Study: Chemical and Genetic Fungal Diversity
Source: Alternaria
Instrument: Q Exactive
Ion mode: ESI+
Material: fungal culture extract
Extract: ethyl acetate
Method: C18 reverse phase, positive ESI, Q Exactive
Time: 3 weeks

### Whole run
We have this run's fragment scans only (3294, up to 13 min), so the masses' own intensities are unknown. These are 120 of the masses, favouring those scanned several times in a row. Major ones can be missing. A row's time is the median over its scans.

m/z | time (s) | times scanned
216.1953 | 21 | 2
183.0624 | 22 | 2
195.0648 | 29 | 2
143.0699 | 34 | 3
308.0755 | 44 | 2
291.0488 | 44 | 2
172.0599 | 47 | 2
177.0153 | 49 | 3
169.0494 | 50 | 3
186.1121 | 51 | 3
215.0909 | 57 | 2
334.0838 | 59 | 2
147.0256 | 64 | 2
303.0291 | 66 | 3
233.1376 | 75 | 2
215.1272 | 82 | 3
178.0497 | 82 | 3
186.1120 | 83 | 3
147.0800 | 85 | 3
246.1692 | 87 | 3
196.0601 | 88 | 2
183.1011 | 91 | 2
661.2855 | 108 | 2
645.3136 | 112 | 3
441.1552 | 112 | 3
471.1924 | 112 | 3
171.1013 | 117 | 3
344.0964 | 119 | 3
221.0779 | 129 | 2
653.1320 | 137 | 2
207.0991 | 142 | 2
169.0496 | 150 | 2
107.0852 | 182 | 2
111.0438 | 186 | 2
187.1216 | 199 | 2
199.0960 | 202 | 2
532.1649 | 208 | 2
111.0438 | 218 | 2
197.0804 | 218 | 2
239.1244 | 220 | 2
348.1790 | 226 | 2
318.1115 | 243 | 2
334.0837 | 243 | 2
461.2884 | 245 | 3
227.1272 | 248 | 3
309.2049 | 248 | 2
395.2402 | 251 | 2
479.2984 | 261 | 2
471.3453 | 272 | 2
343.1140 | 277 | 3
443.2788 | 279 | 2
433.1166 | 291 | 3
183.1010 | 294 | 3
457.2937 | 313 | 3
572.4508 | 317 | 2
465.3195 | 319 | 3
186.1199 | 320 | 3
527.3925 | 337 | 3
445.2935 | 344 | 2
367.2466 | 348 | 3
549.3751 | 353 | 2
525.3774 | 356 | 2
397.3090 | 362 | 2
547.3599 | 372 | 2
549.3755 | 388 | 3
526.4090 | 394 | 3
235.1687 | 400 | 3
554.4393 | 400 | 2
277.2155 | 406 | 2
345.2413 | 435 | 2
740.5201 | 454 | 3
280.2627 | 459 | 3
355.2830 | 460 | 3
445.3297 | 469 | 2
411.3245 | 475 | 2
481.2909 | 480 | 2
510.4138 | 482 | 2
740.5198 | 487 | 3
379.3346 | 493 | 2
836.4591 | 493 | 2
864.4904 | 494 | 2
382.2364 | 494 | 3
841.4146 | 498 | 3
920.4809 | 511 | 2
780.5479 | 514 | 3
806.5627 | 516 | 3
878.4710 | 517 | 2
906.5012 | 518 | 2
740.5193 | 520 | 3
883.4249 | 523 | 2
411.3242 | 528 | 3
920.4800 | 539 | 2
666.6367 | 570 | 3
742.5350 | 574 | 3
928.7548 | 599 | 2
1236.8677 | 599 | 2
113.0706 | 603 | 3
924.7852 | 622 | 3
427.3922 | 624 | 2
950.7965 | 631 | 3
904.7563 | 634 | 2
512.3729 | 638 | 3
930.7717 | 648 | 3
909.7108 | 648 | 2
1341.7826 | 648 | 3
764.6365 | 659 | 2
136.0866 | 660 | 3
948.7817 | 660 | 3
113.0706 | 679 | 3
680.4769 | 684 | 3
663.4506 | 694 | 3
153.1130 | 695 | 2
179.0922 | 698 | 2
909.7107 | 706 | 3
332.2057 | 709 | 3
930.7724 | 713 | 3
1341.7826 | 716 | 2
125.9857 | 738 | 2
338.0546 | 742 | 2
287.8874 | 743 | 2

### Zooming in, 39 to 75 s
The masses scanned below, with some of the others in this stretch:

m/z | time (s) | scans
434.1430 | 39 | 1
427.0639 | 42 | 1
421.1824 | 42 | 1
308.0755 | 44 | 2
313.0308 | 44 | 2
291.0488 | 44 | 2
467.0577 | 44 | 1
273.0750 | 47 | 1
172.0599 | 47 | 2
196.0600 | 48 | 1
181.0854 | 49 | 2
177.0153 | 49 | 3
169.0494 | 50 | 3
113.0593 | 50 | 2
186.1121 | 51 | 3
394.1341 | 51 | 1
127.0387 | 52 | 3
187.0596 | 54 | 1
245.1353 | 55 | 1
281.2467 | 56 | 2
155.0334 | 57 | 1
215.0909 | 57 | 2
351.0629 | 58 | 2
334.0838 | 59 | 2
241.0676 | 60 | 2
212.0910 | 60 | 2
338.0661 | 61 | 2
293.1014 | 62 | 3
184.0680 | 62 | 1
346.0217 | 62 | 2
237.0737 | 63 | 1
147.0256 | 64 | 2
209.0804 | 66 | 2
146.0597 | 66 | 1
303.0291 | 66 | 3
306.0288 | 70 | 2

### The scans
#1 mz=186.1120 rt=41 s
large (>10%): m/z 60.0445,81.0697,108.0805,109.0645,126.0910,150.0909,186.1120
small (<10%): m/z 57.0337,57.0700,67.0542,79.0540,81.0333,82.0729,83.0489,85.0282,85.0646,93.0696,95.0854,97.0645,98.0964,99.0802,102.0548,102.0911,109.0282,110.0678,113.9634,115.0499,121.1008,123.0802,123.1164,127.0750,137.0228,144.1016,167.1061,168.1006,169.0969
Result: Ion formula C9H16NO3+; adduct and structure open. Estimated probability 0.95.
Peak assignments: 57.0337 C3H5O+ (C6H11NO2 lost) | 57.0700 C4H9+ (C5H7NO3 lost) | 60.0445 C2H6NO+ (C7H10O2 lost) | 79.0540 C6H7+ (C3H9NO3 lost) | 81.0333 C5H5O+ (C4H11NO2 lost) | 81.0697 C6H9+ (C3H7NO3 lost) | 85.0282 C4H5O2+ (C5H11NO lost) | 85.0646 C5H9O+ (C4H7NO2 lost) | 99.0802 C6H11O+ (C3H5NO2 lost) | 102.0548 C4H8NO2+ (C5H8O lost) | 102.0911 C5H12NO+ (C4H4O2 lost) | 108.0805 C7H10N+ (C2H6O3 lost) | 109.0282 C6H5O2+ | 109.0645 C7H9O+ (C2H7NO2 lost) | 126.0910 C7H12NO+ (C2H4O2 lost) | 127.0750 C7H11O2+ (C2H5NO lost) | 144.1016 C7H14NO2+ (C2H2O lost) | 150.0909 C9H12NO+ (2 H2O lost) | 168.1006 C9H14NO2+ (H2O lost) | 186.1120 C9H16NO3+ (precursor)

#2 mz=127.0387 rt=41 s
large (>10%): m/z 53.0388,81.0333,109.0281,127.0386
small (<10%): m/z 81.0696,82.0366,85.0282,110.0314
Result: Ion formula C6H7O3+; adduct and structure open. Estimated probability 1.00.
Peak assignments: 53.0388 C4H5+ (C2H2O3 lost) | 81.0333 C5H5O+ (CH2O2 lost) | 109.0281 C6H5O2+ (H2O lost) | 127.0386 C6H7O3+ (precursor)

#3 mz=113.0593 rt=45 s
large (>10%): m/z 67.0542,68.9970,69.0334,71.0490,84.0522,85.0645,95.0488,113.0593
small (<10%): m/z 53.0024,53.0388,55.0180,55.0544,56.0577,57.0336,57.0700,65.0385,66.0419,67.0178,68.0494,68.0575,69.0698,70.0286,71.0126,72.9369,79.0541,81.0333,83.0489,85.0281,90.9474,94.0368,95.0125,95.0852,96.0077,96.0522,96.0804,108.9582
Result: Ion formula C6H9O2+; adduct and structure open. Estimated probability 1.00.
Peak assignments: 55.0180 C3H3O+ (C3H6O lost) | 55.0544 C4H7+ (C2H2O2 lost) | 57.0336 C3H5O+ (C3H4O lost) | 57.0700 C4H9+ (C2O2 lost) | 65.0385 C5H5+ (CH4O2 lost) | 67.0178 C4H3O+ (C2H6O lost) | 67.0542 C5H7+ (CH2O2 lost) | 68.9970 C3HO2+ (C3H8 lost) | 69.0334 C4H5O+ (C2H4O lost) | 69.0698 C5H9+ (CO2 lost) | 71.0126 C3H3O2+ (C3H6 lost) | 71.0490 C4H7O+ (C2H2O lost) | 81.0333 C5H5O+ (CH4O lost) | 83.0489 C5H7O+ (CH2O lost) | 85.0281 C4H5O2+ (C2H4 lost) | 85.0645 C5H9O+ (CO lost) | 95.0488 C6H7O+ (H2O lost) | 113.0593 C6H9O2+ (precursor)

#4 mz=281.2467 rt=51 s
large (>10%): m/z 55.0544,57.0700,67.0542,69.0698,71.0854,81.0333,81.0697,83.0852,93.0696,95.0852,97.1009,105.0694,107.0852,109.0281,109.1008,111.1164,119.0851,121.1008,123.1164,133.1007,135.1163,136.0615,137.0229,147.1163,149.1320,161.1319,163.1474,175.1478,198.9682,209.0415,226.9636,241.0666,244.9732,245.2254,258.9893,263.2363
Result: Ion formula C18H33O2+; adduct and structure open. Estimated probability 1.00. Class: Fatty Acyls.
Peak assignments: 55.0544 C4H7+ | 57.0700 C4H9+ | 67.0542 C5H7+ | 69.0698 C5H9+ | 71.0854 C5H11+ | 81.0333 C5H5O+ | 81.0697 C6H9+ | 83.0852 C6H11+ (C12H22O2 lost) | 93.0696 C7H9+ (C11H24O2 lost) | 95.0852 C7H11+ (C11H22O2 lost) | 97.1009 C7H13+ (C11H20O2 lost) | 105.0694 C8H9+ | 107.0852 C8H11+ (C10H22O2 lost) | 109.1008 C8H13+ (C10H20O2 lost) | 111.1164 C8H15+ (C10H18O2 lost) | 119.0851 C9H11+ | 123.1164 C9H15+ (C9H18O2 lost) | 133.1007 C10H13+ | 135.1163 C10H15+ (C8H18O2 lost) | 147.1163 C11H15+ | 149.1320 C11H17+ (C7H16O2 lost) | 163.1474 C12H19+ (C6H14O2 lost) | 245.2254 C18H29+ (2 H2O lost) | 263.2363 C18H31O+ (H2O lost)

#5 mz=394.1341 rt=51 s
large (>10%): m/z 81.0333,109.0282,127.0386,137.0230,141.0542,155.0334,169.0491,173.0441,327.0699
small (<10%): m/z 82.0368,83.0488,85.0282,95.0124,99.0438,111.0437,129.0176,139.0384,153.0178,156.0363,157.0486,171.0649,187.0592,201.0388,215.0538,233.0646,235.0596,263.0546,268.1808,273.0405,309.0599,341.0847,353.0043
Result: Ion C15H24NO11+, likely [M+NH4]+ of C15H20O11; structure open. Estimated probability 0.98.
Peak assignments: 81.0333 C5H5O+ | 85.0282 C4H5O2+ | 95.0124 C5H3O2+ | 109.0282 C6H5O2+ | 127.0386 C6H7O3+ | 129.0176 C5H5O4+ | 137.0230 C7H5O3+ | 139.0384 C7H7O3+ | 141.0542 C7H9O3+ | 153.0178 C7H5O4+ | 155.0334 C7H7O4+ | 169.0491 C8H9O4+ | 171.0649 C8H11O4+ | 173.0441 C7H9O5+ | 187.0592 C8H11O5+ | 201.0388 C8H9O6+ (C7H15NO5 lost) | 215.0538 C9H11O6+ (C6H13NO5 lost) | 235.0596 C12H11O5+ | 263.0546 C13H11O6+ | 309.0599 C14H13O8+ | 327.0699 C14H15O9+ | 341.0847 C15H17O9+ (2 H2O + NH3 lost)

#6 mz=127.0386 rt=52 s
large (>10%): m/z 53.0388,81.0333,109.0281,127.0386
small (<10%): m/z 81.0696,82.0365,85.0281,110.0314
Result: Ion formula C6H7O3+; adduct and structure open. Estimated probability 1.00.
Peak assignments: 53.0388 C4H5+ (C2H2O3 lost) | 81.0333 C5H5O+ (CH2O2 lost) | 109.0281 C6H5O2+ (H2O lost) | 127.0386 C6H7O3+ (precursor)

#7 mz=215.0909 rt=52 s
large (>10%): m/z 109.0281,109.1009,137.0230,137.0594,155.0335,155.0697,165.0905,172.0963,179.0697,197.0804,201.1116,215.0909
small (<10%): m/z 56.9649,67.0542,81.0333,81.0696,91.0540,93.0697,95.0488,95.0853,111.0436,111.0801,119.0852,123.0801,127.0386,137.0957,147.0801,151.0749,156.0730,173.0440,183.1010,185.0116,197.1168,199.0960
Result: Ion C10H15O5+, likely [M+H]+ of C10H14O5; structure open. Estimated probability 0.90.
Peak assignments: 67.0542 C5H7+ (C5H8O5 lost) | 93.0697 C7H9+ (C3H6O5 lost) | 95.0488 C6H7O+ (C4H8O4 lost) | 109.0281 C6H5O2+ (C4H10O3 lost) | 109.1009 C8H13+ (C2H2O5 lost) | 119.0852 C9H11+ (CH4O5 lost) | 123.0801 C8H11O+ (C2H4O4 lost) | 137.0230 C7H5O3+ | 137.0594 C8H9O2+ (C2H6O3 lost) | 137.0957 C9H13O+ (CH2O4 lost) | 151.0749 C9H11O2+ (CH2O2 + H2O lost) | 155.0335 C7H7O4+ (C3H8O lost) | 155.0697 C8H11O3+ (C2H4O2 lost) | 173.0440 C7H9O5+ (C3H6 lost) | 179.0697 C10H11O3+ (2 H2O lost) | 197.0804 C10H13O4+ (H2O lost) | 215.0909 C10H15O5+ (precursor)

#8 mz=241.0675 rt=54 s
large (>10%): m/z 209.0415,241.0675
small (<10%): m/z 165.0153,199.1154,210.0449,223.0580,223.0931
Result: Ion C9H14NaO6+, likely [M+Na]+ of C9H14O6; structure open. Estimated probability 0.91.
Peak assignments: 209.0415 C8H10NaO5+ (CH4O lost) | 241.0675 C9H14NaO6+ (precursor)

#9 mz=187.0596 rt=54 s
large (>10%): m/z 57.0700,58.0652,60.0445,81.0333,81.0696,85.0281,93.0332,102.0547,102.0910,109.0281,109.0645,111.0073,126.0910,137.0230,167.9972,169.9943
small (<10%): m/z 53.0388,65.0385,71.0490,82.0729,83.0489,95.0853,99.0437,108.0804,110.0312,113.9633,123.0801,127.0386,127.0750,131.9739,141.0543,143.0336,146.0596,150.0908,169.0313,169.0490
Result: Ion C8H11O5+, likely [M+H]+ of C8H10O5; structure open. Estimated probability 0.96.
Peak assignments: 53.0388 C4H5+ (C4H6O5 lost) | 57.0700 C4H9+ (C4H2O5 lost) | 65.0385 C5H5+ (C3H6O5 lost) | 81.0333 C5H5O+ (C3H6O4 lost) | 81.0696 C6H9+ (C2H2O5 lost) | 85.0281 C4H5O2+ (C4H6O3 lost) | 93.0332 C6H5O+ (C2H6O4 lost) | 109.0281 C6H5O2+ (C2H6O3 lost) | 109.0645 C7H9O+ (CH2O4 lost) | 111.0073 C5H3O3+ (C3H8O2 lost) | 127.0386 C6H7O3+ (C2H4O2 lost) | 137.0230 C7H5O3+ | 141.0543 C7H9O3+ (CH2O2 lost) | 143.0336 C6H7O4+ (C2H4O lost) | 169.0490 C8H9O4+ (H2O lost)
Structure candidates for C8H10O5 [M+H]+, most likely first: COC(=O)C1=CC(O)C(O)C2OC12 0.21 | other 0.79

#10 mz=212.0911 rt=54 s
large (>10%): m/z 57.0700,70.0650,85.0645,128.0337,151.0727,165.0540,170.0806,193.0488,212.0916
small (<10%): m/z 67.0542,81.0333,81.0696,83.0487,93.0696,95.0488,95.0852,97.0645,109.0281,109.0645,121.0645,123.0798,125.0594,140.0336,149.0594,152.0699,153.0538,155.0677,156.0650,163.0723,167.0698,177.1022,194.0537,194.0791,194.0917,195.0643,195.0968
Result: Ion formula C10H14NO4+; adduct and structure open. Estimated probability 1.00.
Peak assignments: 57.0700 C4H9+ (C6H5NO4 lost) | 70.0650 C4H8N+ (C6H6O4 lost) | 81.0333 C5H5O+ (C5H9NO3 lost) | 81.0696 C6H9+ (C4H5NO4 lost) | 85.0645 C5H9O+ (C5H5NO3 lost) | 95.0852 C7H11+ (C3H3NO4 lost) | 125.0594 C7H9O2+ (C3H5NO2 lost) | 128.0337 C5H6NO3+ (C5H8O lost) | 140.0336 C6H6NO3+ (C4H8O lost) | 152.0699 C8H10NO2+ (C2H4O2 lost) | 153.0538 C8H9O3+ (C2H5NO lost) | 156.0650 C7H10NO3+ (C3H4O lost) | 165.0540 C9H9O3+ (CH5NO lost) | 167.0698 C9H11O3+ (CH3NO lost) | 170.0806 C8H12NO3+ (C2H2O lost) | 195.0643 C10H11O4+ (NH3 lost) | 212.0916 C10H14NO4+ (precursor)

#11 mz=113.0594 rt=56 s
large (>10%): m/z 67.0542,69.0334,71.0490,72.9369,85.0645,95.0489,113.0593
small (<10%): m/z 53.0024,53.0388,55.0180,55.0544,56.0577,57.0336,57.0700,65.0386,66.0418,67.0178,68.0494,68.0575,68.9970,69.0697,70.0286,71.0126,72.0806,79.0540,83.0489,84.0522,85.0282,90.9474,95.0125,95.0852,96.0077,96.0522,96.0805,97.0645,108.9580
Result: Ion formula C6H9O2+; adduct and structure open. Estimated probability 1.00.
Peak assignments: 55.0180 C3H3O+ (C3H6O lost) | 55.0544 C4H7+ (C2H2O2 lost) | 57.0336 C3H5O+ (C3H4O lost) | 57.0700 C4H9+ (C2O2 lost) | 65.0386 C5H5+ (CH4O2 lost) | 67.0178 C4H3O+ (C2H6O lost) | 67.0542 C5H7+ (CH2O2 lost) | 68.9970 C3HO2+ (C3H8 lost) | 69.0334 C4H5O+ (C2H4O lost) | 69.0697 C5H9+ (CO2 lost) | 71.0126 C3H3O2+ (C3H6 lost) | 71.0490 C4H7O+ (C2H2O lost) | 83.0489 C5H7O+ (CH2O lost) | 85.0282 C4H5O2+ (C2H4 lost) | 85.0645 C5H9O+ (CO lost) | 95.0489 C6H7O+ (H2O lost) | 113.0593 C6H9O2+ (precursor)

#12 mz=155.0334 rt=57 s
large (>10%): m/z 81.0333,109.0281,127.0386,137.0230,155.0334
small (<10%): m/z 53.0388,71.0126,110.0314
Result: Ion C7H7O4+, likely [M+H]+ of C7H6O4; structure open. Estimated probability 0.81.
Peak assignments: 53.0388 C4H5+ (C3H2O4 lost) | 71.0126 C3H3O2+ (C4H4O2 lost) | 81.0333 C5H5O+ (C2H2O3 lost) | 109.0281 C6H5O2+ (CH2O2 lost) | 127.0386 C6H7O3+ (CO lost) | 137.0230 C7H5O3+ (H2O lost) | 155.0334 C7H7O4+ (precursor)

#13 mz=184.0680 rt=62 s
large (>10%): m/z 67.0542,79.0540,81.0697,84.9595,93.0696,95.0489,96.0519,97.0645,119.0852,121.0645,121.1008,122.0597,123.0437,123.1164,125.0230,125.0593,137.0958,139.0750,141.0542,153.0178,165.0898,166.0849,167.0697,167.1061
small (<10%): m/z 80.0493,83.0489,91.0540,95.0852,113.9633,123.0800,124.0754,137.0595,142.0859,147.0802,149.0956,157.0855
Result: Small ions: 124.0754 C7H10NO+, 123.0800 C8H11O+, 122.0597 C7H8NO+, 121.0645 C8H9O+.

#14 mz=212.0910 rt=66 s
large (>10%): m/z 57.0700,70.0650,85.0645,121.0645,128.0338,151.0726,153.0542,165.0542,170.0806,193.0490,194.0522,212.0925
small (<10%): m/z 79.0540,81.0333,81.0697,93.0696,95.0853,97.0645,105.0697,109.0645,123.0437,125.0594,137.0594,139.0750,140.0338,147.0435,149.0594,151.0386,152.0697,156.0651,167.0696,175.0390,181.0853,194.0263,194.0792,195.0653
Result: Ion formula C10H14NO4+; adduct and structure open. Estimated probability 1.00.
Peak assignments: 57.0700 C4H9+ (C6H5NO4 lost) | 70.0650 C4H8N+ (C6H6O4 lost) | 79.0540 C6H7+ (C4H7NO4 lost) | 81.0333 C5H5O+ (C5H9NO3 lost) | 81.0697 C6H9+ (C4H5NO4 lost) | 85.0645 C5H9O+ (C5H5NO3 lost) | 93.0696 C7H9+ (C3H5NO4 lost) | 97.0645 C6H9O+ (C4H5NO3 lost) | 109.0645 C7H9O+ (C3H5NO3 lost) | 121.0645 C8H9O+ (C2H5NO3 lost) | 123.0437 C7H7O2+ (C3H7NO2 lost) | 125.0594 C7H9O2+ (C3H5NO2 lost) | 128.0338 C5H6NO3+ (C5H8O lost) | 140.0338 C6H6NO3+ (C4H8O lost) | 147.0435 C9H7O2+ | 149.0594 C9H9O2+ (CH5NO2 lost) | 152.0697 C8H10NO2+ (C2H4O2 lost) | 153.0542 C8H9O3+ (C2H5NO lost) | 156.0651 C7H10NO3+ (C3H4O lost) | 165.0542 C9H9O3+ (CH5NO lost) | 167.0696 C9H11O3+ (CH3NO lost) | 170.0806 C8H12NO3+ (C2H2O lost) | 195.0653 C10H11O4+ (NH3 lost) | 212.0925 C10H14NO4+ (precursor)

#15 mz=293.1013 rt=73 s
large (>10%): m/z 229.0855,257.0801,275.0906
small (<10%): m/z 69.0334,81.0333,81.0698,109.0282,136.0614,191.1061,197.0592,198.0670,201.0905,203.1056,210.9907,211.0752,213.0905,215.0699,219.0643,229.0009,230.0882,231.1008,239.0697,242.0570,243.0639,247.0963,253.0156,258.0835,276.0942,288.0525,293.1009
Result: Formula C15H16O6, ion [M+H]+. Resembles Altenuene (COc1cc(O)c2c(c1)C1=CC(O)C(O)CC1(C)OC2=O) but not peak for peak; possibly an isomer.
Peak assignments: 69.0334 C4H5O+ | 191.1061 C12H15O2+ (C3H2O4 lost) | 197.0592 C13H9O2+ | 201.0905 C13H13O2+ (C2H4O4 lost) | 203.1056 C13H15O2+ (C2H2O4 lost) | 211.0752 C14H11O2+ | 213.0905 C14H13O2+ (CH4O4 lost) | 215.0699 C13H11O3+ (C2H6O3 lost) | 229.0855 C14H13O3+ (CH2O2 + H2O lost) | 231.1008 C14H15O3+ (CH2O3 lost) | 239.0697 C15H11O3+ (3 H2O lost) | 257.0801 C15H13O4+ (2 H2O lost) | 275.0906 C15H15O5+ (H2O lost) | 293.1009 C15H17O6+ (precursor)

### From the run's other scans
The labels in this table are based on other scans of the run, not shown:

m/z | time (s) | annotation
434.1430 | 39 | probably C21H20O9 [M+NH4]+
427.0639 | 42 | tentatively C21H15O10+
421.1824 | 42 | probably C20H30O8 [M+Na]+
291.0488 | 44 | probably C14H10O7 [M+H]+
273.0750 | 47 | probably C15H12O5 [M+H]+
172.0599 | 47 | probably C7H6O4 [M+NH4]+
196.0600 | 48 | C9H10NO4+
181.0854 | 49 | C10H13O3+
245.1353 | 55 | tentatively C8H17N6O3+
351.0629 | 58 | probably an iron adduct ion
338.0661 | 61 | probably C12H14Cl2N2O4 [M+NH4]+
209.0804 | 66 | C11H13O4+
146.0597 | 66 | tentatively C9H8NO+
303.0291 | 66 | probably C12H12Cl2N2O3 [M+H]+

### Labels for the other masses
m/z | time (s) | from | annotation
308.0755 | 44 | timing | probably [M+NH4]+ of the molecule that gives 291.0488 (C14H10O7)
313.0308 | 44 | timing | probably [M+Na]+ of the molecule that gives 291.0488 (C14H10O7)
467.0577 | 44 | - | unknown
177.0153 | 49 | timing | probably [M+Na]+ of the molecule that gives 172.0599 (C7H6O4)
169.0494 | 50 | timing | probably [M+H-H2O]+ of the molecule that gives 187.0596 (C8H10O5)
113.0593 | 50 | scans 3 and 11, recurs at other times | C6H9O2+ (perhaps background, or a peak's tail)
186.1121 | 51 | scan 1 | C9H16NO3+
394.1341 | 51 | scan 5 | probably C15H20O11 [M+NH4]+
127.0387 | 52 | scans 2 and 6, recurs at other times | C6H7O3+ (perhaps background, or a peak's tail)
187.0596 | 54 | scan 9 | probably C8H10O5 [M+H]+
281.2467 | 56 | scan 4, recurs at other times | C18H33O2+ (perhaps background, or a peak's tail)
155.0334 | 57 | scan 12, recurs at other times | probably C7H6O4 [M+H]+ (perhaps background, or a peak's tail)
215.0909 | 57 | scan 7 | probably C10H14O5 [M+H]+
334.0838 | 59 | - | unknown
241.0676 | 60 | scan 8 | probably C9H14O6 [M+Na]+
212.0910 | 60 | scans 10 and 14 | C10H14NO4+
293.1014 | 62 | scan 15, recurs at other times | tentatively Altenuene or an isomer, C15H16O6 [M+H]+ (perhaps background, or a peak's tail)
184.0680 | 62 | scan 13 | unknown
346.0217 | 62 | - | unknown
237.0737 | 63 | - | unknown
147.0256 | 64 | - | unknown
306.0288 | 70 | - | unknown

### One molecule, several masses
- At 44 s, 3 masses probably come from one molecule, C14H10O7: 291.0488 [M+H]+, 313.0308 [M+Na]+ and 308.0755 [M+NH4]+.
- At 47 s, 2 masses probably come from one molecule, C7H6O4: 172.0599 [M+NH4]+ and 177.0153 [M+Na]+.
- At 54 s, 2 masses probably come from one molecule, C8H10O5: 187.0596 [M+H]+ and 169.0494 [M+H-H2O]+.